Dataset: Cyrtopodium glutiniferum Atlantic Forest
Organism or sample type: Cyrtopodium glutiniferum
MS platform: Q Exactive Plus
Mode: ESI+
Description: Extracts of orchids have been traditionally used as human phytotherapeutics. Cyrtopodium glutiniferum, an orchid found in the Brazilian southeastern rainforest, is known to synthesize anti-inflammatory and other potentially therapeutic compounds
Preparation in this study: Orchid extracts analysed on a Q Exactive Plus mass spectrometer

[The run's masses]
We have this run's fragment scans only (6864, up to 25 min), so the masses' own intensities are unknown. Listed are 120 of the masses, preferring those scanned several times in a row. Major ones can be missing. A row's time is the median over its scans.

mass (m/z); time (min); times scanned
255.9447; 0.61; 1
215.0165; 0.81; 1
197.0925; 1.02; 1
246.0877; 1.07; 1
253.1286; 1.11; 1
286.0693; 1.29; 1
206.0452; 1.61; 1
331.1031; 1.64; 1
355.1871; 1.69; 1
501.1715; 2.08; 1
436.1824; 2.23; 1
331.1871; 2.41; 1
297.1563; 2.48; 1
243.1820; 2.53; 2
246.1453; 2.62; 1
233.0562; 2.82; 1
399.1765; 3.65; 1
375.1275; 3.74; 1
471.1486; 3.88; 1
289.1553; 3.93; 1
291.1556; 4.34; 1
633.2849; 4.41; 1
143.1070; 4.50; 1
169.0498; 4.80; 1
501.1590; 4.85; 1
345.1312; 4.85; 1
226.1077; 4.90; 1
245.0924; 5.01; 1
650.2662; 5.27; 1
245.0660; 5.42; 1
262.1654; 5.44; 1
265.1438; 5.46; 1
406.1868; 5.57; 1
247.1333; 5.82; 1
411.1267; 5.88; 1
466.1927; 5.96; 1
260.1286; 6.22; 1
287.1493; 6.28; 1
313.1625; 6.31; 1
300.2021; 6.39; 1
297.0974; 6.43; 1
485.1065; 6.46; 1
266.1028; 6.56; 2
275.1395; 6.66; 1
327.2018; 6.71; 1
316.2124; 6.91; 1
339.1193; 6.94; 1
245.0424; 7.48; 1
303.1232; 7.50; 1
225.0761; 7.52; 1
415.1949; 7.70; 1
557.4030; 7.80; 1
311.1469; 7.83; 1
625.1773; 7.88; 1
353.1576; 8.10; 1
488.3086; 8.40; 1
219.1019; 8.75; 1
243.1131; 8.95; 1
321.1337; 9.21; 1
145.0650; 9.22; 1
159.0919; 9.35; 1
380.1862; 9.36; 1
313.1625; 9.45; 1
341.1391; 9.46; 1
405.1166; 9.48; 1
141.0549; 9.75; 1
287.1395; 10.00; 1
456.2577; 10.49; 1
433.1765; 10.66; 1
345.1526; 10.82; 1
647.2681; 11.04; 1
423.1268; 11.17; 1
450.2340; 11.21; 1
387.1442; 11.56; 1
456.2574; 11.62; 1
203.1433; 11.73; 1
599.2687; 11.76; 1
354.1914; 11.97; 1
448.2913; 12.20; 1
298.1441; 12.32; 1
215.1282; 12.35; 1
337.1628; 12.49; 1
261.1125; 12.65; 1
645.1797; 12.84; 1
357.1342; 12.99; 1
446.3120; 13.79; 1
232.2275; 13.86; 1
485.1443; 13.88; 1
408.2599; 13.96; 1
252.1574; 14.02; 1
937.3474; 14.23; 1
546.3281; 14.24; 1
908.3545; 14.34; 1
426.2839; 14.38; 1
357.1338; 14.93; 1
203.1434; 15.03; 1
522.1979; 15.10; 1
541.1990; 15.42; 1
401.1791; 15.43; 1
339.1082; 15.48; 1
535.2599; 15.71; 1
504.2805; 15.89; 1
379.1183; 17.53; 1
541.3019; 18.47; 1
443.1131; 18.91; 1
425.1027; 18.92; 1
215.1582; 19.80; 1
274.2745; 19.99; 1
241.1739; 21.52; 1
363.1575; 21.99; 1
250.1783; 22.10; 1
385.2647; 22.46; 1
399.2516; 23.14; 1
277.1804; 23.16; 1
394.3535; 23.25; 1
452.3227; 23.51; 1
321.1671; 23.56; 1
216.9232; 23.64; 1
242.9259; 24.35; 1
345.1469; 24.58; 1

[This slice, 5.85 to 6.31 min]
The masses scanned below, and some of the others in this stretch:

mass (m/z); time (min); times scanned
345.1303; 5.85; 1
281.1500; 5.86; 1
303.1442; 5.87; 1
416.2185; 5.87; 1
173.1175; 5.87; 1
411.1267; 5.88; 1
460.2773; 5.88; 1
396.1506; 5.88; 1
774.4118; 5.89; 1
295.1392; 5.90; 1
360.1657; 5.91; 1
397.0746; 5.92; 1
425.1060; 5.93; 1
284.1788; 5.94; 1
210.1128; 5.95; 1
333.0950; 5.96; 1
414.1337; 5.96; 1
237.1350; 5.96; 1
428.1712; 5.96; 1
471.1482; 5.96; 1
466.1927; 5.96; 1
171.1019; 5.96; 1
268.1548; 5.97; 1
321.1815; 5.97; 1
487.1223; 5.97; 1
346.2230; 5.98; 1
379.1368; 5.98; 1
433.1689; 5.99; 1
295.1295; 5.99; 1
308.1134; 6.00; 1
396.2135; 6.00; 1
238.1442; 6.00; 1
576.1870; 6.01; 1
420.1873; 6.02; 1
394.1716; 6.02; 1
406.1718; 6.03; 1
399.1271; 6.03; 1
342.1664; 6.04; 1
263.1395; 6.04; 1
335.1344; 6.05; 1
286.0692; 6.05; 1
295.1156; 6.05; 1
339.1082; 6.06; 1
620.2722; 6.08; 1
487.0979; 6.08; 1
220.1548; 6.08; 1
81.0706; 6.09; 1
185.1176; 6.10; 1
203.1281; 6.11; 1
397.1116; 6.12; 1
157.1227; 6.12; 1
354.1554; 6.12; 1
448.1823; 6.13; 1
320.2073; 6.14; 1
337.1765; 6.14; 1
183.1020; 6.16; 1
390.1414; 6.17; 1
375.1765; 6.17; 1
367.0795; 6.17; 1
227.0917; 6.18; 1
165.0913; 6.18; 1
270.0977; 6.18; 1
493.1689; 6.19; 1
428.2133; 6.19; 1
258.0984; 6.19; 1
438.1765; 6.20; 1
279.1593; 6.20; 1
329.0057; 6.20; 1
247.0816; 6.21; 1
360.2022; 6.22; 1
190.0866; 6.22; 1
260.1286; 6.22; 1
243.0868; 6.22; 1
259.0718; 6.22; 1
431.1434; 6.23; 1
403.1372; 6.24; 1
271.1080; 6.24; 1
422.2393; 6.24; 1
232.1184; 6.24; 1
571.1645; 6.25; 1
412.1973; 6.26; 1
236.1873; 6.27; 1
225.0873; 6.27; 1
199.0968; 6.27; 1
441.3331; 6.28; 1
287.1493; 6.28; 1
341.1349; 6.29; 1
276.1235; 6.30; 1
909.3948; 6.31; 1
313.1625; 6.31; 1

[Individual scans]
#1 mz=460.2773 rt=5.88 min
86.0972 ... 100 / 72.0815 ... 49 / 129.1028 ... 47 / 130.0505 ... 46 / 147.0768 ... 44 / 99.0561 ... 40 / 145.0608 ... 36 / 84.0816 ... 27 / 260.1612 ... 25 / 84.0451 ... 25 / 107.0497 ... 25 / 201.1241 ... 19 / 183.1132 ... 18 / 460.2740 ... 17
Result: Ion C20H38N5O7+, likely [M+H]+ of C20H37N5O7; structure open.
Fragment ions: 460.2740: C20H38N5O7+ (precursor); 260.1612: C11H22N3O4+; 201.1241: C9H17N2O3+; 183.1132: C9H15N2O2+; 147.0768: C5H11N2O3+; 145.0608: C5H9N2O3+; 130.0505: C5H8NO3+; 129.1028: C6H13N2O+; 107.0497: C7H7O+; 99.0561: C4H7N2O+; 86.0972: C5H12N+; 84.0816: C5H10N+; 84.0451: C4H6NO+; 72.0815: C4H10N+

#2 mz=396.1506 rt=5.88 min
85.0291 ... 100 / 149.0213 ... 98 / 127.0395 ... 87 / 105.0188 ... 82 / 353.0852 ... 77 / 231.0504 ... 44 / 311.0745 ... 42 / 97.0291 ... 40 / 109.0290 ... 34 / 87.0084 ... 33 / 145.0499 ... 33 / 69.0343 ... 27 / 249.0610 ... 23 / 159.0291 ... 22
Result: Ion C15H26NO11+, likely [M+NH4]+ of C15H22O11; structure open.
Fragment ions: 249.0610: C9H13O8+; 231.0504: C9H11O7+; 159.0291: C6H7O5+; 145.0499: C6H9O4+; 127.0395: C6H7O3+; 109.0290: C6H5O2+; 105.0188: C3H5O4+; 97.0291: C5H5O2+; 87.0084: C3H3O3+; 85.0291: C4H5O2+; 69.0343: C4H5O+

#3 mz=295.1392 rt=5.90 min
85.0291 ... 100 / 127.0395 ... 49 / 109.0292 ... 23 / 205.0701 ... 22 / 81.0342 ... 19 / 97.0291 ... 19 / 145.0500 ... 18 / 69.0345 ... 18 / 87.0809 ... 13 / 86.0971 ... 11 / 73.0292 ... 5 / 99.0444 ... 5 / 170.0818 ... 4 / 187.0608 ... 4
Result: Low-mass fragments fit 145.0500 C6H9O4+, 87.0809 C5H11O+, 86.0971 C5H12N+, 85.0291 C4H5O2+, 81.0342 C5H5O+.

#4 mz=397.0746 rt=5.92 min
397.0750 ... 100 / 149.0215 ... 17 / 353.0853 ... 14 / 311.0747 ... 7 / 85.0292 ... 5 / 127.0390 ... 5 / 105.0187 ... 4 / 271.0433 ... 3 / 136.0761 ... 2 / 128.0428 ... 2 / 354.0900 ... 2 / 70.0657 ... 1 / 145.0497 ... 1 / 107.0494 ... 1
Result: Ion C15H18NaO11+, likely [M+Na]+ of C15H18O11; structure open. Likely class: Organooxygen compounds.
Fragment ions: 397.0750: C15H18NaO11+ (precursor); 353.0853: C14H18NaO9+; 311.0747: C12H16NaO8+; 271.0433: C9H12NaO8+; 149.0215: C6H6NaO3+; 145.0497: C6H9O4+; 127.0390: C6H7O3+; 107.0494: C7H7O+; 105.0187: C3H5O4+; 85.0292: C4H5O2+
Possible structures for C15H18O11 [M+Na]+ (probability): Cc1occc(=O)c1OC1OC(COC(=O)CC(=O)O)C(O)C(O)C1O (in silico) 10%; none of these 90%

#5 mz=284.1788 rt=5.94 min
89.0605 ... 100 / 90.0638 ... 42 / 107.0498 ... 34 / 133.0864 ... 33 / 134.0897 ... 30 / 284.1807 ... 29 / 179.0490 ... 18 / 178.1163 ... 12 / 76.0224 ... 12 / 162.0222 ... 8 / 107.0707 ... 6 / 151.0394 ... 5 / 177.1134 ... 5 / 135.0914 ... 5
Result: Low-mass fragments fit 107.0498 C7H7O+.

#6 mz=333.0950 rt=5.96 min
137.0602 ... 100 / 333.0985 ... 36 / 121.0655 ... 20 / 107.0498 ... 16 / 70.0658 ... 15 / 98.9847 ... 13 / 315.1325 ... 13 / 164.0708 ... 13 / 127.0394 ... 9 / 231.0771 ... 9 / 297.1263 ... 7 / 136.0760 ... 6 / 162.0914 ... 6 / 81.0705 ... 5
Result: Low-mass fragments fit 136.0760 C8H10NO+, 127.0394 C6H7O3+, 121.0655 C8H9O+, 107.0498 C7H7O+, 70.0658 C4H8N+.

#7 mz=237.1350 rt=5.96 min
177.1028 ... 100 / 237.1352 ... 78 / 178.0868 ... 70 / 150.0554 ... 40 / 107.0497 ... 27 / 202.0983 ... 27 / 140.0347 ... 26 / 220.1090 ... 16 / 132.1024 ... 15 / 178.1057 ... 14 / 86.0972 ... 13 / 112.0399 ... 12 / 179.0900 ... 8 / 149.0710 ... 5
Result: Ion formula C11H17N4O2+; adduct and structure open.
Fragment ions: 237.1352: C11H17N4O2+ (precursor); 220.1090: C11H14N3O2+; 202.0983: C11H12N3O+; 178.0868: C10H12NO2+; 177.1028: C10H13N2O+; 150.0554: C8H8NO2+; 149.0710: C8H9N2O+; 132.1024: C6H14NO2+; 112.0399: C5H6NO2+; 107.0497: C7H7O+; 86.0972: C5H12N+

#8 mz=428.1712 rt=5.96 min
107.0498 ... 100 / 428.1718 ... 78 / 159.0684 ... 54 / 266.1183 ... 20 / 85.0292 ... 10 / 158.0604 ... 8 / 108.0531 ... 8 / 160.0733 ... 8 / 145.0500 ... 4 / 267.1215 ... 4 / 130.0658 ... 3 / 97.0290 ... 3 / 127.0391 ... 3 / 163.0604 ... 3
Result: Ion C23H26NO7+, likely [M+H]+ of C23H25NO7; structure open.
Fragment ions: 428.1718: C23H26NO7+ (precursor); 266.1183: C17H16NO2+; 159.0684: C10H9NO+•; 158.0604: C10H8NO+; 145.0500: C6H9O4+; 107.0498: C7H7O+; 85.0292: C4H5O2+

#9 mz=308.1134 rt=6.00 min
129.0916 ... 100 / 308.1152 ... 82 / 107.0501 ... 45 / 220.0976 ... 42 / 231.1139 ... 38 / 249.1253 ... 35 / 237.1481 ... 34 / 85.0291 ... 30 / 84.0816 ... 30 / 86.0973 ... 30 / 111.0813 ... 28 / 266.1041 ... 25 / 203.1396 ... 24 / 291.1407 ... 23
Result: Tentative composition C15H18NO6+.
Fragment ions: 308.1152: C15H18NO6+ (precursor); 266.1041: C13H16NO5+; 220.0976: C12H14NO3+; 129.0916: C7H13O2+; 111.0813: C7H11O+; 107.0501: C7H7O+; 86.0973: C5H12N+; 85.0291: C4H5O2+; 84.0816: C5H10N+

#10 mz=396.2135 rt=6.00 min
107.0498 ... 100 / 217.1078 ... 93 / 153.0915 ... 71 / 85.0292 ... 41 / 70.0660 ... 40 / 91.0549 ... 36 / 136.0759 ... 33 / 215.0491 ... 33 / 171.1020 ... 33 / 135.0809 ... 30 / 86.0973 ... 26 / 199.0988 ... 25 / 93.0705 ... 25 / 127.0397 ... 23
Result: Tentative composition C19H30N3O6+. Another ion of the same compound would help confirm this.
Fragment ions: 217.1078: C10H17O5+; 171.1020: C9H15O3+; 153.0915: C9H13O2+; 136.0759: C8H10NO+; 135.0809: C9H11O+; 127.0397: C6H7O3+; 107.0498: C7H7O+; 93.0705: C7H9+; 91.0549: C7H7+; 86.0973: C5H12N+; 85.0292: C4H5O2+; 70.0660: C4H8N+

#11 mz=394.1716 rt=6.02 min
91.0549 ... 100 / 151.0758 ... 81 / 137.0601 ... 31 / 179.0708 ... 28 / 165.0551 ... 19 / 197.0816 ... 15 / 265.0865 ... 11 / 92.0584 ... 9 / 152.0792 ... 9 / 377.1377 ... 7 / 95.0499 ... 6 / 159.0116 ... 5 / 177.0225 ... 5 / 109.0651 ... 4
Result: Ion C16H28NO10+, likely [M+NH4]+ of C16H24O10; structure open.
Fragment ions: 197.0816: C10H13O4+; 179.0708: C10H11O3+; 165.0551: C9H9O3+; 151.0758: C9H11O2+; 137.0601: C8H9O2+; 109.0651: C7H9O+; 95.0499: C6H7O+; 91.0549: C7H7+

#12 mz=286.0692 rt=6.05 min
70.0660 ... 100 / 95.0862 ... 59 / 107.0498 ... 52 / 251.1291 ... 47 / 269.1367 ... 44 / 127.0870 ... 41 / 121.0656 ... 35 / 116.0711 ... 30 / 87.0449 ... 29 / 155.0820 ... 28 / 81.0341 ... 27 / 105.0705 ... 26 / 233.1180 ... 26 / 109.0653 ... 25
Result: Tentative composition C13H13NNaO5+. Another ion of the same compound would help confirm this.
Fragment ions: 121.0656: C8H9O+; 116.0711: C5H10NO2+; 109.0653: C7H9O+; 107.0498: C7H7O+; 105.0705: C8H9+; 95.0862: C7H11+; 87.0449: C4H7O2+; 81.0341: C5H5O+; 70.0660: C4H8N+

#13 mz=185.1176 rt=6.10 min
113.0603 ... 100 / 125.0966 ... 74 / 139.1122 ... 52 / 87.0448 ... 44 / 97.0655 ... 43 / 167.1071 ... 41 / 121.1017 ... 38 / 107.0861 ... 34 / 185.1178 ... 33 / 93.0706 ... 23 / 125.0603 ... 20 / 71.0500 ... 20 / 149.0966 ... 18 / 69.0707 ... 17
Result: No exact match. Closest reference: 3-hydroxy-4-decenoic acid, CCCCCC=CC(O)CC(=O)O ([M+H-H2O]+ 169.1223), shifted by +15.9949 (+O). That gives C10H17O3+. The formula is firmer than the structure.
Fragment ions: 185.1178: C10H17O3+ (precursor); 167.1071: C10H15O2+; 149.0966: C10H13O+; 139.1122: C9H15O+; 125.0966: C8H13O+; 125.0603: C7H9O2+; 113.0603: C6H9O2+; 107.0861: C8H11+; 97.0655: C6H9O+; 93.0706: C7H9+; 87.0448: C4H7O2+; 71.0500: C4H7O+; 69.0707: C5H9+

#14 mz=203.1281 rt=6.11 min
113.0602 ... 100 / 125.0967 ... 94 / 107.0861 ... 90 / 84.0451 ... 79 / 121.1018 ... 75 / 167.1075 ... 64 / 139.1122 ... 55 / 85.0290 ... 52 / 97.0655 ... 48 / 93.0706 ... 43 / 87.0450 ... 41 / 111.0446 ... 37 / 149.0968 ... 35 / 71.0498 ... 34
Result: Ion formula C10H19O4+; adduct and structure open.
Fragment ions: 167.1075: C10H15O2+; 149.0968: C10H13O+; 139.1122: C9H15O+; 125.0967: C8H13O+; 121.1018: C9H13+; 113.0602: C6H9O2+; 111.0446: C6H7O2+; 107.0861: C8H11+; 97.0655: C6H9O+; 93.0706: C7H9+; 87.0450: C4H7O2+; 85.0290: C4H5O2+; 71.0498: C4H7O+

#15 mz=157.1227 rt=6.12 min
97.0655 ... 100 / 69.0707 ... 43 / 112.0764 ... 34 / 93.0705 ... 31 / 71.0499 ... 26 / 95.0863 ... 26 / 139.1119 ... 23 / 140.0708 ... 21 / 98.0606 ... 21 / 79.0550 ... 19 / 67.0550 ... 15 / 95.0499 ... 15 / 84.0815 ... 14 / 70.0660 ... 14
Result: Neutral losses: H2O to 139.1119. Low-mass fragments fit 112.0764 C6H10NO+, 98.0606 C5H8NO+, 97.0655 C6H9O+, 95.0863 C7H11+, 84.0815 C5H10N+, 71.0499 C4H7O+, 69.0707 C5H9+, 67.0550 C5H7+.

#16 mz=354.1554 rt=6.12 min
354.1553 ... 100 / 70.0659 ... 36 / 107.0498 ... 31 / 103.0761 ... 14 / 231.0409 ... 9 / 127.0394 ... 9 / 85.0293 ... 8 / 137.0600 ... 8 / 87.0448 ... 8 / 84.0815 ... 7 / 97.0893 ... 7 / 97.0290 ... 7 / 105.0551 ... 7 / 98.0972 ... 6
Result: Tentative composition C17H24NO7+.
Fragment ions: 354.1553: C17H24NO7+ (precursor); 137.0600: C8H9O2+; 127.0394: C6H7O3+; 107.0498: C7H7O+; 105.0551: C4H9O3+; 103.0761: C5H11O2+; 98.0972: C6H12N+; 97.0290: C5H5O2+; 87.0448: C4H7O2+; 85.0293: C4H5O2+; 84.0815: C5H10N+; 70.0659: C4H8N+

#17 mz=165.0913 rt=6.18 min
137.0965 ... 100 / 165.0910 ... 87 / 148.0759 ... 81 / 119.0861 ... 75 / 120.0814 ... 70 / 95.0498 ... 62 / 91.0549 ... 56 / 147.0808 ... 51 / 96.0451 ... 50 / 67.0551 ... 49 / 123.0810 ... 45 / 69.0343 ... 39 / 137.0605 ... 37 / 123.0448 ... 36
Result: Neutral losses: H2O to 147.0808, CO to 137.0965, C2H2O to 123.0810, CH2O2 to 119.0861. Low-mass fragments fit 147.0808 C10H11O+, 137.0965 C9H13O+, 137.0605 C8H9O2+, 123.0810 C8H11O+, 123.0448 C7H7O2+, 120.0814 C8H10N+, 119.0861 C9H11+, 96.0451 C5H6NO+, 95.0498 C6H7O+, 91.0549 C7H7+, 69.0343 C4H5O+. Possible markers: 120.0814 (phenylalanine immonium), 91.0549 (benzyl or tropylium).

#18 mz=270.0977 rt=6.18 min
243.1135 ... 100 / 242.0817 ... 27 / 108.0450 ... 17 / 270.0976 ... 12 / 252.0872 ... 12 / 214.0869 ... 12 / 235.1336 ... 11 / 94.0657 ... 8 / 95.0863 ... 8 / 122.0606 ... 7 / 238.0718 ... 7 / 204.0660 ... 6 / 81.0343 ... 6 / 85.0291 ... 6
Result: Neutral losses: H2O to 252.0872, C6H10O5 to 108.0450. Low-mass fragments fit 122.0606 C7H8NO+, 108.0450 C6H6NO+, 95.0863 C7H11+, 94.0657 C6H8N+, 85.0291 C4H5O2+, 81.0343 C5H5O+.

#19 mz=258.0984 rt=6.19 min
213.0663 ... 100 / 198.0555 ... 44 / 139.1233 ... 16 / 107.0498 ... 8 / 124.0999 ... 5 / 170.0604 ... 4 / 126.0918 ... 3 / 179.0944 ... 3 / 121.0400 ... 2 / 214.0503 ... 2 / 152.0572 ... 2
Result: Low-mass fragments fit 107.0498 C7H7O+.

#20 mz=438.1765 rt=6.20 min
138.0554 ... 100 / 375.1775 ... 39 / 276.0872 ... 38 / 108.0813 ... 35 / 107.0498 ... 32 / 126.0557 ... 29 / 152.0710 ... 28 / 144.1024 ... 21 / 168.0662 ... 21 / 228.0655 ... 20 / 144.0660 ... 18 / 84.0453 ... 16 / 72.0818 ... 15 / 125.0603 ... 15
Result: Tentative composition C21H28NO9+. This scan alone may not settle the call.
Fragment ions: 276.0872: C14H14NO5+; 168.0662: C8H10NO3+; 152.0710: C8H10NO2+; 144.1024: C7H14NO2+; 144.0660: C6H10NO3+; 138.0554: C7H8NO2+; 126.0557: C6H8NO2+; 125.0603: C7H9O2+; 108.0813: C7H10N+; 107.0498: C7H7O+; 84.0453: C4H6NO+; 72.0818: C4H10N+

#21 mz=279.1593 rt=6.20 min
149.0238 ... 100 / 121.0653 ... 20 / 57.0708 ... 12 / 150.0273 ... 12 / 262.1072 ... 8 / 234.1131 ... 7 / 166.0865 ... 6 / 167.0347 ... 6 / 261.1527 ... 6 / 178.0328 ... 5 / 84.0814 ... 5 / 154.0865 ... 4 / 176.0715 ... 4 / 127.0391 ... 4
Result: Ion C16H23O4+, likely [M+H]+ of C16H22O4; structure open. Likely class: Benzene and substituted derivatives.
Fragment ions: 167.0347: C8H7O4+; 149.0238: C8H5O3+; 121.0653: C8H9O+; 57.0708: C4H9+
Possible structures for C16H22O4 [M+H]+ (probability): Octyl hydrogen phthalate, CCCCCCCCOC(=O)c1ccccc1C(=O)O 20%; Dibutyl phthalate, CCCCOC(=O)c1ccccc1C(=O)OCCCC 7%; Diisobutyl phthalate, CC(C)COC(=O)c1ccccc1C(=O)OCC(C)C 5%; none of these 68%

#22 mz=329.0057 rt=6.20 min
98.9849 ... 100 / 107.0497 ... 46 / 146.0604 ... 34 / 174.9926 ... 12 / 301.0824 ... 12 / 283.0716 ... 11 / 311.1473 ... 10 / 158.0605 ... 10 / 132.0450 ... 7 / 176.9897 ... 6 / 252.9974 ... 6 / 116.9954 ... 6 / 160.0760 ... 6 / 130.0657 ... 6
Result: Low-mass fragments fit 107.0497 C7H7O+.

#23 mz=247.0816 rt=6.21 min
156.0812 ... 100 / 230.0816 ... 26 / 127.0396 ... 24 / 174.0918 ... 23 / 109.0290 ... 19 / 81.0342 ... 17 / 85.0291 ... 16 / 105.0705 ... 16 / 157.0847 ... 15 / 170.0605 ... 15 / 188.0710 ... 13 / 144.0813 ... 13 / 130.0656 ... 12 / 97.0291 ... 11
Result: Ion formula C10H15O7+; adduct and structure open. This scan alone may not settle the call. Much of the strong signal is not assigned to this ion.

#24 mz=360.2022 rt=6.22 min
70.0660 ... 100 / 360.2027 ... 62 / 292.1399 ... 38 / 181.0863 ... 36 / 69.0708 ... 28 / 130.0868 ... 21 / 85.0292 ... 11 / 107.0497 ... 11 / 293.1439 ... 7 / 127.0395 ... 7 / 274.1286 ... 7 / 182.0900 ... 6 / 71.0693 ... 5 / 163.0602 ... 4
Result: Ion C17H30NO7+, likely [M+H]+ of C17H29NO7; structure open.
Fragment ions: 360.2027: C17H30NO7+ (precursor); 292.1399: C12H22NO7+; 181.0863: C10H13O3+; 163.0602: C6H11O5+; 130.0868: C6H12NO2+; 127.0395: C6H7O3+; 107.0497: C7H7O+; 85.0292: C4H5O2+; 70.0660: C4H8N+; 69.0708: C5H9+

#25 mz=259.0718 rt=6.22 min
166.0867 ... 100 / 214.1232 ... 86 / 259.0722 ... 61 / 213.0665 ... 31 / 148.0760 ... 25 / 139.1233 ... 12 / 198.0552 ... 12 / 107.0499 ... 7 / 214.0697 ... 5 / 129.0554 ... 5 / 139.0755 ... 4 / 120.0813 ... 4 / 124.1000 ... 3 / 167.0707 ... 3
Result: Neutral losses: CH2O2 to 213.0665. Low-mass fragments fit 148.0760 C9H10NO+, 107.0499 C7H7O+.

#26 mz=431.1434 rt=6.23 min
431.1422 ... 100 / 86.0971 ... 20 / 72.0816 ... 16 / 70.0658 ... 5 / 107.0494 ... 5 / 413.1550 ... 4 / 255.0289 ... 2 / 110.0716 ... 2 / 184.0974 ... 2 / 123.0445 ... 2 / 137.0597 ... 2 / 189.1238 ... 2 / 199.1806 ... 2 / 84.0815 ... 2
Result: Low-mass fragments fit 123.0445 C7H7O2+, 110.0716 C5H8N3+, 107.0494 C7H7O+, 86.0971 C5H12N+, 84.0815 C5H10N+, 72.0816 C4H10N+, 70.0658 C4H8N+. Possible markers: 86.0971 (leucine or isoleucine immonium), 70.0658 (proline immonium).

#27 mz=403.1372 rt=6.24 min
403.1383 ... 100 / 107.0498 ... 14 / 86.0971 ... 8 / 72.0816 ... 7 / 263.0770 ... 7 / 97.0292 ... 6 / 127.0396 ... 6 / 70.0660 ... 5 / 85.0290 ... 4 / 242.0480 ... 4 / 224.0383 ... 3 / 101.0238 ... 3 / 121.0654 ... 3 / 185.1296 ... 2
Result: Low-mass fragments fit 127.0396 C6H7O3+, 121.0654 C8H9O+, 107.0498 C7H7O+, 101.0238 C4H5O3+, 97.0292 C5H5O2+, 86.0971 C5H12N+, 85.0290 C4H5O2+, 72.0816 C4H10N+. Possible markers: 86.0971 (leucine or isoleucine immonium).

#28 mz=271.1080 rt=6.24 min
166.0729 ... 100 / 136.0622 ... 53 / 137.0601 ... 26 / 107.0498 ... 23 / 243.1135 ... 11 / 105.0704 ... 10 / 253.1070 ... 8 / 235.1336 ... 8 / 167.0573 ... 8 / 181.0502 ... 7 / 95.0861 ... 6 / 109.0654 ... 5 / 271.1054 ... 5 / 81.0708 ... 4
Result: Ion formula C15H15N2O3+; adduct and structure open. Another ion of the same compound would help confirm this.

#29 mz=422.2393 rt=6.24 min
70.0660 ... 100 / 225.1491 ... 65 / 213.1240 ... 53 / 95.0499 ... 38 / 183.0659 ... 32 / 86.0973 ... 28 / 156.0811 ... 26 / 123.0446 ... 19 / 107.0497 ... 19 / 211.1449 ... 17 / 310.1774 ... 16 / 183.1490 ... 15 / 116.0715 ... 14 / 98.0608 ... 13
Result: Low-mass fragments fit 156.0811 C11H10N+, 123.0446 C7H7O2+, 116.0715 C5H10NO2+, 107.0497 C7H7O+, 98.0608 C5H8NO+, 95.0499 C6H7O+, 86.0973 C5H12N+. Possible markers: 86.0973 (leucine or isoleucine immonium).

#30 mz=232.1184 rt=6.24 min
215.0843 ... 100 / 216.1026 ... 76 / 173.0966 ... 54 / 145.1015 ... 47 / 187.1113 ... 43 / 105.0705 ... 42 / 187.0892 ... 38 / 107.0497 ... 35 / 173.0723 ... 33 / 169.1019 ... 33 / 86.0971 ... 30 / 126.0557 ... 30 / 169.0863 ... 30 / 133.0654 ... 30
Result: Tentative composition C10H18NO5+. Another ion of the same compound would help confirm this. Much of the strong signal is not assigned to this ion.

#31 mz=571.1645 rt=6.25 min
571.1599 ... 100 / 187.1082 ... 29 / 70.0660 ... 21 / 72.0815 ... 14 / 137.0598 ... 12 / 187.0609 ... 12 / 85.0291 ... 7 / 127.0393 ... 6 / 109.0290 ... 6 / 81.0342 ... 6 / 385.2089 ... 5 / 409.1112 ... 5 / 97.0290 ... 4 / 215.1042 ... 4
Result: Low-mass fragments fit 127.0393 C6H7O3+, 109.0290 C6H5O2+, 97.0290 C5H5O2+, 85.0291 C4H5O2+, 81.0342 C5H5O+, 72.0815 C4H10N+.

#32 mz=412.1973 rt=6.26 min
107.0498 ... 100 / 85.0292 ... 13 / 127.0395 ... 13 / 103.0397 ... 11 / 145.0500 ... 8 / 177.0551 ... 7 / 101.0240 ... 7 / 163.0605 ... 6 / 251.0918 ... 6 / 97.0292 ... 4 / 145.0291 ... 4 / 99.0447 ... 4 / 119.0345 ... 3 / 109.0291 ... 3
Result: Ion C20H30NO8+, likely [M+NH4]+ of C20H26O8; structure open.
Fragment ions: 251.0918: C13H15O5+; 177.0551: C10H9O3+; 163.0605: C6H11O5+; 145.0500: C6H9O4+; 145.0291: C9H5O2+; 127.0395: C6H7O3+; 107.0498: C7H7O+; 103.0397: C4H7O3+; 101.0240: C4H5O3+; 99.0447: C5H7O2+; 97.0292: C5H5O2+; 85.0292: C4H5O2+

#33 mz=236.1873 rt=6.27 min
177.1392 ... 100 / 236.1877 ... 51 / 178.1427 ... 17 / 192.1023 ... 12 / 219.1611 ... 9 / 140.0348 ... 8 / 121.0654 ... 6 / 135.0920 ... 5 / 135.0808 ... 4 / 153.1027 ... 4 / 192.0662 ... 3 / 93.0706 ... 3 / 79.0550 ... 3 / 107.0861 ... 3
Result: Ion C12H22N5+, likely [M+H]+ of C12H21N5; structure open.
Fragment ions: 236.1877: C12H22N5+ (precursor); 219.1611: C12H19N4+; 177.1392: C11H17N2+; 135.0920: C8H11N2+

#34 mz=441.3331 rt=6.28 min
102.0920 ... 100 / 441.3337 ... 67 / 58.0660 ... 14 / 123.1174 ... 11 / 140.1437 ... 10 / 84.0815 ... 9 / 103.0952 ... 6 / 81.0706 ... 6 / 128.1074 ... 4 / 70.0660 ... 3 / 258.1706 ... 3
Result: Ion C24H45N2O5+, likely [M+H]+ of C24H44N2O5; structure open. Likely class: Piperidines.
Fragment ions: 441.3337: C24H45N2O5+ (precursor); 140.1437: C9H18N+; 123.1174: C9H15+; 102.0920: C5H12NO+; 84.0815: C5H10N+; 81.0706: C6H9+; 58.0660: C3H8N+
Possible structures for C24H44N2O5 [M+H]+ (probability): CC1(C)CC(OC(=O)CCC(=O)OC2CC(C)(C)N(CCO)C(C)(C)C2)CC(C)(C)N1 (in silico) 16%; none of these 84%

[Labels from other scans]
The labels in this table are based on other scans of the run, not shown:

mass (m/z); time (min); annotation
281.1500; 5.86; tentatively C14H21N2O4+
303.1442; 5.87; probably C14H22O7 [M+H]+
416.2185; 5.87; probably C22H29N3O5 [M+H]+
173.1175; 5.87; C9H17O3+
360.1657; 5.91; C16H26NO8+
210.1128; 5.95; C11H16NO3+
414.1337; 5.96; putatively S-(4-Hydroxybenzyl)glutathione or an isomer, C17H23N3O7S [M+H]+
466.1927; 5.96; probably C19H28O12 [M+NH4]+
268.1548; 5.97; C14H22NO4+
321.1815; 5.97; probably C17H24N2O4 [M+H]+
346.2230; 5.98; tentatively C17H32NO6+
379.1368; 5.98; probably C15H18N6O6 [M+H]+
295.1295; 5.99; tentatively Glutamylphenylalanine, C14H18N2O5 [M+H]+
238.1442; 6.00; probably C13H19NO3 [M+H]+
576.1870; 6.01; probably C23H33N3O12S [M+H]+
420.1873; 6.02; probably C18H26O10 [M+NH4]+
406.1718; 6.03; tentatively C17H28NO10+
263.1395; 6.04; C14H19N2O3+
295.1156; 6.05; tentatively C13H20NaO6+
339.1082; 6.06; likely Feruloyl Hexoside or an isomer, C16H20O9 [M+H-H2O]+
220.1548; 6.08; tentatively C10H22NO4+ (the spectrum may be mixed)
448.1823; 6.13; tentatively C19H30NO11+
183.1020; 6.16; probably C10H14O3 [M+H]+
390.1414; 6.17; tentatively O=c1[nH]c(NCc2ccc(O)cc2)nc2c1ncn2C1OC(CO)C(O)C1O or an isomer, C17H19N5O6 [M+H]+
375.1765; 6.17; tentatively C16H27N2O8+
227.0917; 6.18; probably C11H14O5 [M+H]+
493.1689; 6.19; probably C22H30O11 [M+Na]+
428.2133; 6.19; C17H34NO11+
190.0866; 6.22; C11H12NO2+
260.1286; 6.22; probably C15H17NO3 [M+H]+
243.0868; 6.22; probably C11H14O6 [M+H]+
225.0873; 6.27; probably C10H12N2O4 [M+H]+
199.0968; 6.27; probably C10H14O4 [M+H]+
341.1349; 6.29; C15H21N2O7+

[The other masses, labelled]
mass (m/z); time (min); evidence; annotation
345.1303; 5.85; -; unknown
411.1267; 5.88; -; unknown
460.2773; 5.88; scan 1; probably C20H37N5O7 [M+H]+
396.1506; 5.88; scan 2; probably C15H22O11 [M+NH4]+
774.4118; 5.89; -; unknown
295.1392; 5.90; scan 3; unknown
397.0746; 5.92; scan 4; probably C15H18O11 [M+Na]+
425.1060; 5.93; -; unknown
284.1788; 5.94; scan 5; unknown
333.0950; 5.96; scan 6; unknown
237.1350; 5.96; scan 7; C11H17N4O2+
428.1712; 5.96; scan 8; probably C23H25NO7 [M+H]+
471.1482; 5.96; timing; probably [M+Na]+ of the molecule that gives 466.1927 (C19H28O12)
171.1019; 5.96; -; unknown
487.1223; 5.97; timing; probably [M+K]+ of the molecule that gives 466.1927 (C19H28O12)
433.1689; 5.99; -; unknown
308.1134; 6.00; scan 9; tentatively C15H18NO6+
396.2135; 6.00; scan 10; tentatively C19H30N3O6+
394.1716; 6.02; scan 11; probably C16H24O10 [M+NH4]+
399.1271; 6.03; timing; probably [M+Na]+ of the molecule that gives 394.1716 (C16H24O10)
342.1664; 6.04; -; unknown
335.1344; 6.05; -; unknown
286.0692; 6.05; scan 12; tentatively C13H13NNaO5+
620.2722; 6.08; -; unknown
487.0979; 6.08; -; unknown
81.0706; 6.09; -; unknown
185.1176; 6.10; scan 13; C10H17O3+
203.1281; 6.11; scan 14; C10H19O4+
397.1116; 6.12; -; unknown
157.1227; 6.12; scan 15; unknown
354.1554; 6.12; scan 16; tentatively C17H24NO7+
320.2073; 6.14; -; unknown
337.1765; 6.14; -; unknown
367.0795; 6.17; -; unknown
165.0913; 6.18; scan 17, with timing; probably [M+H-H2O]+ of the molecule that gives 183.1020 (C10H14O3)
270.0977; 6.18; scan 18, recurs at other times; unknown (perhaps background, or a peak's tail)
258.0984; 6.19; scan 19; unknown
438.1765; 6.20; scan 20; tentatively C21H28NO9+
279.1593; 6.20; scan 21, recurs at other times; probably C16H22O4 [M+H]+ (perhaps background, or a peak's tail)
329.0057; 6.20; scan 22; unknown
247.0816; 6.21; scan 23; probably C10H15O7+ (the spectrum may be mixed)
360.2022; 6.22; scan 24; probably C17H29NO7 [M+H]+
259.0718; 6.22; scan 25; unknown
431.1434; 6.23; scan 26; unknown
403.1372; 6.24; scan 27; unknown
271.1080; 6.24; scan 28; probably C15H15N2O3+
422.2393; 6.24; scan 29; unknown
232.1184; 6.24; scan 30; tentatively C10H18NO5+ (the spectrum may be mixed)
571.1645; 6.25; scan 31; unknown
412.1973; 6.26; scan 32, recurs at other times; probably C20H26O8 [M+NH4]+ (perhaps background, or a peak's tail)
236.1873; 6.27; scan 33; probably C12H21N5 [M+H]+
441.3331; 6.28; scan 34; probably C24H44N2O5 [M+H]+
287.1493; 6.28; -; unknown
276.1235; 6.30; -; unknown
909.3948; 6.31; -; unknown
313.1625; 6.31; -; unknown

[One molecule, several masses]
- At 5.96 min, 3 masses probably come from one molecule, C19H28O12: 466.1927 [M+NH4]+, 471.1482 [M+Na]+ and 487.1223 [M+K]+.
- At 6.02 min, 2 masses probably come from one molecule, C16H24O10: 394.1716 [M+NH4]+ and 399.1271 [M+Na]+.
- At 6.16 min, 2 masses probably come from one molecule, C10H14O3: 183.1020 [M+H]+ and 165.0913 [M+H-H2O]+.